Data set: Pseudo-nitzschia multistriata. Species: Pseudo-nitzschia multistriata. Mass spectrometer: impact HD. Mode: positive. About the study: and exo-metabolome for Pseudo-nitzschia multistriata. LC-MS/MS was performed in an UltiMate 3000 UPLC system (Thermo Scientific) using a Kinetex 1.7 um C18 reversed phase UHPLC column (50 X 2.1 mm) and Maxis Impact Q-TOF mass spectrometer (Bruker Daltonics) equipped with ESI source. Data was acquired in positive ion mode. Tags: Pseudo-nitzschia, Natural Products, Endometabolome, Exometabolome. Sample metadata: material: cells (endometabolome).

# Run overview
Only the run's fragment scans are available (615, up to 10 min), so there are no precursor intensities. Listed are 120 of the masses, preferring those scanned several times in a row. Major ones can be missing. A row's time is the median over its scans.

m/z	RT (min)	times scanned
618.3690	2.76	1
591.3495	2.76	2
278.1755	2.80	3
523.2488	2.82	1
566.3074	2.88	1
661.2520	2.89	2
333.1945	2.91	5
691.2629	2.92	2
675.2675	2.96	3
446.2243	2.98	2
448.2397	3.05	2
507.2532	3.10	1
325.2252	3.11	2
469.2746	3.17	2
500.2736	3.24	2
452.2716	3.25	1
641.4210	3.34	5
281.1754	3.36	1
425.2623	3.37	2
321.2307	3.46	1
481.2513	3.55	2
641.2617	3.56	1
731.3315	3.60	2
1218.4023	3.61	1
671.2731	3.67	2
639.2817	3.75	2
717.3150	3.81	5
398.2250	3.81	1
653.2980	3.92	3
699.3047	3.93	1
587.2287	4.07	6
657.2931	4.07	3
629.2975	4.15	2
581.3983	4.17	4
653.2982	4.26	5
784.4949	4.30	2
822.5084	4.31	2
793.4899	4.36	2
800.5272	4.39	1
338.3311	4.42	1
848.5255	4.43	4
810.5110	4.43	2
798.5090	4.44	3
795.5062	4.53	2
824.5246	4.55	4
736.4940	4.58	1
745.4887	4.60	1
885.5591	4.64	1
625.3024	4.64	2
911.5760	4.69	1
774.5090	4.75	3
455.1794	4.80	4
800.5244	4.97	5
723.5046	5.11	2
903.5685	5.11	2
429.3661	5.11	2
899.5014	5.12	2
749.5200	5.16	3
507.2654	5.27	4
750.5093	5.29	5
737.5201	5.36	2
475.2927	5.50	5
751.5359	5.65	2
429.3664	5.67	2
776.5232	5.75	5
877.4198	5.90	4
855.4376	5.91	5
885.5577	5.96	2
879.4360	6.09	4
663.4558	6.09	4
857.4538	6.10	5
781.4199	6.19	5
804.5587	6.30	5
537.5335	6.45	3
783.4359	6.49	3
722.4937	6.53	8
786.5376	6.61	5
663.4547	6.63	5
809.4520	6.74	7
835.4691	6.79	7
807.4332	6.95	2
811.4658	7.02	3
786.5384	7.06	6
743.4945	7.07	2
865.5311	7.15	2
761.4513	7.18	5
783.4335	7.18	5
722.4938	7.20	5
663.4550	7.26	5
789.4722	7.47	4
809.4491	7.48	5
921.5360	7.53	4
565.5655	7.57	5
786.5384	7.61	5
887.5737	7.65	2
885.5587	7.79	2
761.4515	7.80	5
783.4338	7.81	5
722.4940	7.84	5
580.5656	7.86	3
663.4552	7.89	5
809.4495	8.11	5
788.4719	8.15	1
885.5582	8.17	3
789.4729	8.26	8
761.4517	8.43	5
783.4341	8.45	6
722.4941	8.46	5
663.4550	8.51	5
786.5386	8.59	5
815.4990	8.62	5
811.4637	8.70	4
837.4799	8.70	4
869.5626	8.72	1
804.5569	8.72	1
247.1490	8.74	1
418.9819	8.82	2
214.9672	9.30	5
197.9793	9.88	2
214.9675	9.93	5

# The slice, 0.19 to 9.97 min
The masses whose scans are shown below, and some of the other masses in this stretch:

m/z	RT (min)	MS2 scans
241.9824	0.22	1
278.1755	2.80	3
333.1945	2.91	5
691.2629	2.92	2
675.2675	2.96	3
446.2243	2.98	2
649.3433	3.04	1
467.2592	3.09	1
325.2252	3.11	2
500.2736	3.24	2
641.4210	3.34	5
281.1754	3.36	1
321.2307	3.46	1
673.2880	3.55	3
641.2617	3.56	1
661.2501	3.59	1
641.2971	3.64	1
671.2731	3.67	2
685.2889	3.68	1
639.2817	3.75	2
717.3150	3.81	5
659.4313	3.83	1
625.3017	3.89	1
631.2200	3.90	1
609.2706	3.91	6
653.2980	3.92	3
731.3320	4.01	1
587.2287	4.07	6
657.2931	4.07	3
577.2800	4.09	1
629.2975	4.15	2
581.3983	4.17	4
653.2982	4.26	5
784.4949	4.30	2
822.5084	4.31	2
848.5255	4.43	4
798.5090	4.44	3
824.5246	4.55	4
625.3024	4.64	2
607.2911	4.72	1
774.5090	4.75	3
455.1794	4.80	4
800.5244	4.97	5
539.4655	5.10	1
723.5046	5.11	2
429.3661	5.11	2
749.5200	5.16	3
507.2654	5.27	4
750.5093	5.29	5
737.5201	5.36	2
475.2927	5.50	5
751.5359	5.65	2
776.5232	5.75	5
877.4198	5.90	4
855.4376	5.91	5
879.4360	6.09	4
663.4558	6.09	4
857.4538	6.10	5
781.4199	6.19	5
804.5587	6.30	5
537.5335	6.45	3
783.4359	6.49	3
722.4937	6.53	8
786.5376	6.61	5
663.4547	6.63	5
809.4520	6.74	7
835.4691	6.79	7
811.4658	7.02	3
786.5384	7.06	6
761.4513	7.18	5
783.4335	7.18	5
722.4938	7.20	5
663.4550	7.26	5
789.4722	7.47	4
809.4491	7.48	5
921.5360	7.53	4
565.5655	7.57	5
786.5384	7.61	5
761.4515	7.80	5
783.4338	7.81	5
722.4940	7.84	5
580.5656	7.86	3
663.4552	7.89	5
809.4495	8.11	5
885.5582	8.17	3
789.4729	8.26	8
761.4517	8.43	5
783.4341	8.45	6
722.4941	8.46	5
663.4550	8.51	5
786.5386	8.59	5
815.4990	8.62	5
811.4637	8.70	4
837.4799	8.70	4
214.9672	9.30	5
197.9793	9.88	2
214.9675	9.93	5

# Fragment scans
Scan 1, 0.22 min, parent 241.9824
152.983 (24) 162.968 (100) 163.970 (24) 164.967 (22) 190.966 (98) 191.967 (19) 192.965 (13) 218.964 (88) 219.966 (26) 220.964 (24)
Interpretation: Reads as inorganic or metal-containing ion.

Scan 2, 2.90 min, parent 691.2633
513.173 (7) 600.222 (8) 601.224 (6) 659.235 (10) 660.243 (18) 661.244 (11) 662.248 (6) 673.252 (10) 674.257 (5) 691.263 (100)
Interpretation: Neutral losses: H2O to 673.252, CH4O to 659.235.

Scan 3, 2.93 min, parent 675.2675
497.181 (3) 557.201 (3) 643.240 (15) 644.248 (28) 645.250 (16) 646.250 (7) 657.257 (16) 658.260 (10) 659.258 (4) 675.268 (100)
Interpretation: Neutral losses: H2O to 657.257, CH4O to 643.240.

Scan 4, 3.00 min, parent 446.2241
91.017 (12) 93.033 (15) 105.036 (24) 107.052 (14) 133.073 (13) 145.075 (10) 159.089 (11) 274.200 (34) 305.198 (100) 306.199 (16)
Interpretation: Fragments with one fitting formula: 93.033 C6H5O+.

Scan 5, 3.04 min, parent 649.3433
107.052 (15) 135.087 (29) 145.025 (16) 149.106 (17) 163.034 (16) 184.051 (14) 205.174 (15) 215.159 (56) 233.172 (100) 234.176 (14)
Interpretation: Unknown.

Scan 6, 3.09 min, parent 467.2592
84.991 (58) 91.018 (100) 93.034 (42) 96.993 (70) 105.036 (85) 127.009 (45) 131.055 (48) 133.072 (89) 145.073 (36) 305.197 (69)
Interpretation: Unknown.

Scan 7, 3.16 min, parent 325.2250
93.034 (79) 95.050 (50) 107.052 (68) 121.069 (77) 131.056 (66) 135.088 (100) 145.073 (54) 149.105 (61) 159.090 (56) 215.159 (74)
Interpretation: Not annotated.

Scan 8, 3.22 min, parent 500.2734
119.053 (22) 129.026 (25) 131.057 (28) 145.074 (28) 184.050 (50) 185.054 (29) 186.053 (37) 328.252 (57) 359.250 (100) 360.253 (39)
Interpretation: No confident match or formula.

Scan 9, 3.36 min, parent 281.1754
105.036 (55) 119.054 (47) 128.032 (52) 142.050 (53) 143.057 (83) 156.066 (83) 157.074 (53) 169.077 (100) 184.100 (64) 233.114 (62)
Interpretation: No annotation.

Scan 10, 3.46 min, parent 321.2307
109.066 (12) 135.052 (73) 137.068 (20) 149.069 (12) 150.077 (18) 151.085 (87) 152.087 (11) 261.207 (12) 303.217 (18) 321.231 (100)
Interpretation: Unknown.

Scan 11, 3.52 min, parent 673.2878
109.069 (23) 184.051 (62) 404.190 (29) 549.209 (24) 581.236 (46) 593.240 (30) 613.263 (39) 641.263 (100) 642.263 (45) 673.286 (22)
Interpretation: Likely formula C36H40N4O9 ([M+H]+, ion C36H41N4O9+).
Assigned peaks:
  184.051 C10H6N3O+
  404.190 C16H28N4O8+•
  549.209 C29H31N3O8+•
  581.236 C30H35N3O9+•
  593.240 C34H33N4O6+
  641.263 C35H37N4O8+ (loss of CH4O)
  673.286 C36H41N4O9+ (precursor)

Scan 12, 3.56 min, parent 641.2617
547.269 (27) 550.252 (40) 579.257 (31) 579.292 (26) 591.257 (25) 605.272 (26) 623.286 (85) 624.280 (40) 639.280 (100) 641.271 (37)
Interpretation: Ion formula probably C35H37N4O8+.

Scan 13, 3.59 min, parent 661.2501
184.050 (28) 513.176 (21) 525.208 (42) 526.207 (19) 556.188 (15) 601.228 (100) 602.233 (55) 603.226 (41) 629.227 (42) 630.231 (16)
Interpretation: Ion formula probably C31H42NaO14+. This scan alone may not settle the call.
Assigned peaks:
  184.050 C10H9NaO2+•
  525.208 C27H34NaO9+ (loss of C4H8O5)
  601.228 C31H37O12+
  602.233 C29H39NaO12+•

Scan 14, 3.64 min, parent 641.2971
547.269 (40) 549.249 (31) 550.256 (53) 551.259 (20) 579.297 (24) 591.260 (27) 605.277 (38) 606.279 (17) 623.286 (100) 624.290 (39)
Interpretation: Neutral losses: H2O to 623.286.

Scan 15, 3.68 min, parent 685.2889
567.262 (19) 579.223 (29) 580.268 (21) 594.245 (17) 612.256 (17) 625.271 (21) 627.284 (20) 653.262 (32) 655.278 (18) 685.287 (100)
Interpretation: Likely formula C37H40N4O9 ([M+H]+, ion C37H41N4O9+). This scan alone may not settle the call.
Assigned peaks:
  567.262 C35H37NO6+•
  579.223 C33H31N4O6+ (loss of C4H10O3)
  594.245 C31H36N3O9+ (loss of C6H5N)
  612.256 C34H36N4O7+•
  653.262 C36H37N4O8+ (loss of CH4O)
  655.278 C36H39N4O8+ (loss of CH2O)
  685.287 C37H41N4O9+ (precursor)

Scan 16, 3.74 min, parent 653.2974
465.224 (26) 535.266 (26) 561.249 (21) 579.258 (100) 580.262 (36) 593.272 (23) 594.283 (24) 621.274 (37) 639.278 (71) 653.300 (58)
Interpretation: Ion formula probably C37H41N4O7+. This scan alone may not settle the call.

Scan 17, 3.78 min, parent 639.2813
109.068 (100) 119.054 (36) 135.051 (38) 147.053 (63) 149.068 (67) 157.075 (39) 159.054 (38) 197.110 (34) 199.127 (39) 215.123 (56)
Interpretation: Ion formula probably C36H39N4O7+. This scan alone may not settle the call.

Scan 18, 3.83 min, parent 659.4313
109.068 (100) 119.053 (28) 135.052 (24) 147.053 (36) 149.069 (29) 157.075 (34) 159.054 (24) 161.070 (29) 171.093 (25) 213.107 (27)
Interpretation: No annotation.

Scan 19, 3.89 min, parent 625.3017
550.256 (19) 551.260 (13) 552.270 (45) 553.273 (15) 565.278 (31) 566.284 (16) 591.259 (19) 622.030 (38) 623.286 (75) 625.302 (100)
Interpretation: Ion formula probably C36H41N4O6+. This scan alone may not settle the call.

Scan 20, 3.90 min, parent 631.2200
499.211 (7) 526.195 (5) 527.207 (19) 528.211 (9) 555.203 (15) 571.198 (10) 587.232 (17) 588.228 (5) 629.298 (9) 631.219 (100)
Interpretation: Likely formula C36H30N4O7 ([M+H]+, ion C36H31N4O7+).

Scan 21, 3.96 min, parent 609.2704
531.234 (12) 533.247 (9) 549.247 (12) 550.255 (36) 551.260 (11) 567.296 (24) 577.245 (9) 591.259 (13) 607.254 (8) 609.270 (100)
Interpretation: Ion formula probably C34H41O10+.

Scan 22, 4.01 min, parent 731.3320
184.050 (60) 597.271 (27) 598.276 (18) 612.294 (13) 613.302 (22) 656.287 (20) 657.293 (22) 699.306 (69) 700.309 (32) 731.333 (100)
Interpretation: Neutral losses: CH4O to 699.306.

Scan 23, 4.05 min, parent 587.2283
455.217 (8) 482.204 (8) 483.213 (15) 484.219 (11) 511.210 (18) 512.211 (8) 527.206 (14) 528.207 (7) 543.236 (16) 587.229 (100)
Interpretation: Neutral losses: CO2 to 543.236, C2H4O2 to 527.206.

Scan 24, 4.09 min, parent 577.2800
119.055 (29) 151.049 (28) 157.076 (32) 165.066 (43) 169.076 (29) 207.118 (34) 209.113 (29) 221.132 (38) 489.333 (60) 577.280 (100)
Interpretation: Fragments with one fitting formula: 157.076 C10H9N2+.

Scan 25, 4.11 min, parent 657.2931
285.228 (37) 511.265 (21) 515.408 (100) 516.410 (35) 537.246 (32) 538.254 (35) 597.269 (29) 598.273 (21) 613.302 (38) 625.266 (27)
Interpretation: Ion formula probably C36H41N4O8+. This ion alone may not settle the call.

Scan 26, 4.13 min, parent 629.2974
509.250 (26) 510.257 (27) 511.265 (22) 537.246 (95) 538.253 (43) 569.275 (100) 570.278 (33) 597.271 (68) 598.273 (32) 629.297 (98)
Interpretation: Neutral losses: CH4O to 597.271, C2H4O2 to 569.275.

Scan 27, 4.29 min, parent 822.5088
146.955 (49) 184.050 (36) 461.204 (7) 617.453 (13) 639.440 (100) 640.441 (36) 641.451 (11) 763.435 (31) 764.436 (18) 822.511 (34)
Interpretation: Neutral losses: C3H9N to 763.435.

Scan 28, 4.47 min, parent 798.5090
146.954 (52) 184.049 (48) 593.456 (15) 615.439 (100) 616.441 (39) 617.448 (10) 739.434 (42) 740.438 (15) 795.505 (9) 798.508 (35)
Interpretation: Neutral losses: C3H9N to 739.434.

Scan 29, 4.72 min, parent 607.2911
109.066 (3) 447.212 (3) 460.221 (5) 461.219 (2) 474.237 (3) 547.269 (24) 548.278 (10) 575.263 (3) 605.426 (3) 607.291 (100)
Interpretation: Ion formula probably C36H39N4O5+. This scan alone may not settle the call.
Assigned peaks:
  461.219 C26H29N4O4+ (loss of C10H10O)
  474.237 C28H32N3O4+ (loss of C8H7NO)
  547.269 C34H35N4O3+ (loss of C2H4O2)
  548.278 C34H36N4O3+•
  607.291 C36H39N4O5+ (precursor)

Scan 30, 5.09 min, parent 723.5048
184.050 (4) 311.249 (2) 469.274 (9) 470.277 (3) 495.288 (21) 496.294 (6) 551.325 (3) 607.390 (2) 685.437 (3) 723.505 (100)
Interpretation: Ion formula probably C39H72NaO10+. This scan alone may not settle the call.

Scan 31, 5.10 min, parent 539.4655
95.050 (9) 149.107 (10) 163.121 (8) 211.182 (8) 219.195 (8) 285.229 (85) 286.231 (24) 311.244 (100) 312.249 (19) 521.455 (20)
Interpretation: Neutral losses: H2O to 521.455. Fragments with one fitting formula: 149.107 C9H13N2+, 95.050 C6H7O+. Formula candidates: C29H59N6O3+, score 0.08.

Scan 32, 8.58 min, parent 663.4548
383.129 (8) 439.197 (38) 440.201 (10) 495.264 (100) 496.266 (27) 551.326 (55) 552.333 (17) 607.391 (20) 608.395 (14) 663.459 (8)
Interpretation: Composition C42H64O4P+; not identified further.

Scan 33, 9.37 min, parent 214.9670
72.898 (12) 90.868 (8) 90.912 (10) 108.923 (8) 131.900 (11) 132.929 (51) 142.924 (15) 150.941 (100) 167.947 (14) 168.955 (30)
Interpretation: Reads as inorganic or metal-containing ion.

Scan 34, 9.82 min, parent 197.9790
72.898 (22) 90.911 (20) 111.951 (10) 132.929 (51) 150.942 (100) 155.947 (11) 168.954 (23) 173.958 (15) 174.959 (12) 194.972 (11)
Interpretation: Reads as inorganic or metal-containing ion.

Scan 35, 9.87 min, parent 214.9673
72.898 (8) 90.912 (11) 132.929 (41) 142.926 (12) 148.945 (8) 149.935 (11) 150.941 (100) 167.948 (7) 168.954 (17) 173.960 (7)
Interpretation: Reads as inorganic or metal-containing ion.

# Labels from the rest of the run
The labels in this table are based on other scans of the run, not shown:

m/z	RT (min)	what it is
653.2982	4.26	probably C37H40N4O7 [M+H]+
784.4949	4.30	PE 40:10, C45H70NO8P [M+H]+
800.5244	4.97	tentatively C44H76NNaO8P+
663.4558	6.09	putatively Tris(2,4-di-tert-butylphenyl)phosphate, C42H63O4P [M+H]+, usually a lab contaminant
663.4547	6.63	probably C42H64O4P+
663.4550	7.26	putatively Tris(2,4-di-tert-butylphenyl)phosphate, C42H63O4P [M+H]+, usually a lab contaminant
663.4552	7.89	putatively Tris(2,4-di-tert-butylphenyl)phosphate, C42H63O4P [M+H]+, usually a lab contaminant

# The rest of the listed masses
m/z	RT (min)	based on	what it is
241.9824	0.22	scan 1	probably an inorganic or metal-containing ion
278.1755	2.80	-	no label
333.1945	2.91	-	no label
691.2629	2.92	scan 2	no label
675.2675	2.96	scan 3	no label
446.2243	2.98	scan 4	no label
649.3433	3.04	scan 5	no label
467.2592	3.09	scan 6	no label
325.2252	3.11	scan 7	no label
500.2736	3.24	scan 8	no label
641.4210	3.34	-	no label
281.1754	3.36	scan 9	no label
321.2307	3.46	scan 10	no label
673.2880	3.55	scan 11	probably C36H40N4O9 [M+H]+
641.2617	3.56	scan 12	tentatively C35H37N4O8+
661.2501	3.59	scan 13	tentatively C31H42NaO14+
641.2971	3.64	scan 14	no label
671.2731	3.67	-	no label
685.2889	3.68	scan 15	probably C37H40N4O9 [M+H]+
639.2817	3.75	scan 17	tentatively C36H39N4O7+
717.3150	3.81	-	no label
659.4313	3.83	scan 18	no label
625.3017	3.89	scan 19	tentatively C36H41N4O6+
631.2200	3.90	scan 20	probably C36H30N4O7 [M+H]+
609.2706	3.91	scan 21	tentatively C34H41O10+
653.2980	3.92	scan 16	tentatively C37H41N4O7+
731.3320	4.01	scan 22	no label
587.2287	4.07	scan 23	no label
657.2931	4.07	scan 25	tentatively C36H41N4O8+
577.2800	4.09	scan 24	no label
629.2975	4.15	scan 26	no label
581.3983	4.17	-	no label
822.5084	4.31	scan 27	no label
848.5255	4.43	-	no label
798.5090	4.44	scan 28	no label
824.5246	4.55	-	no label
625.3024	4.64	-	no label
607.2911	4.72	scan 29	tentatively C36H39N4O5+
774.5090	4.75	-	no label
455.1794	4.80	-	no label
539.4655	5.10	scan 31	no label
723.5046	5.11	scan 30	tentatively C39H72NaO10+
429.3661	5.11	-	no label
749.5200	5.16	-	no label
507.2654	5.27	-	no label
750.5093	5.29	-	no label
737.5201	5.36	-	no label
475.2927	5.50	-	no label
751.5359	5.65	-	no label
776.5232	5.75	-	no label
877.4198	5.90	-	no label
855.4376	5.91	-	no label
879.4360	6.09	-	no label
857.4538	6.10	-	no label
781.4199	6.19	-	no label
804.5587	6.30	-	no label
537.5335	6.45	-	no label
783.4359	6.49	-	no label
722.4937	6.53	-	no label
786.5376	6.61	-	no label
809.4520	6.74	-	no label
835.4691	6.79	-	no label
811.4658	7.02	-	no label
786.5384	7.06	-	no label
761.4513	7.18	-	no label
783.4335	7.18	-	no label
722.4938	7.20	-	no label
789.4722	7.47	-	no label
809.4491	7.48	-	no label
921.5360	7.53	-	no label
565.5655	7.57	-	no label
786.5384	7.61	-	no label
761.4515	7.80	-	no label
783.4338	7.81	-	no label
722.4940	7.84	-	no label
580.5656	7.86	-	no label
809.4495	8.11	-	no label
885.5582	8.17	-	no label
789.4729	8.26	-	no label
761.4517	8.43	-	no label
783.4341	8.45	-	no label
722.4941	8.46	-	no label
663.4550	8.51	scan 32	probably C42H64O4P+
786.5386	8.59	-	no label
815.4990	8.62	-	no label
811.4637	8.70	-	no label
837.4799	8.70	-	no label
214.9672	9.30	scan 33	probably an inorganic or metal-containing ion
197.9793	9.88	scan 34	probably an inorganic or metal-containing ion
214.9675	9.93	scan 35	probably an inorganic or metal-containing ion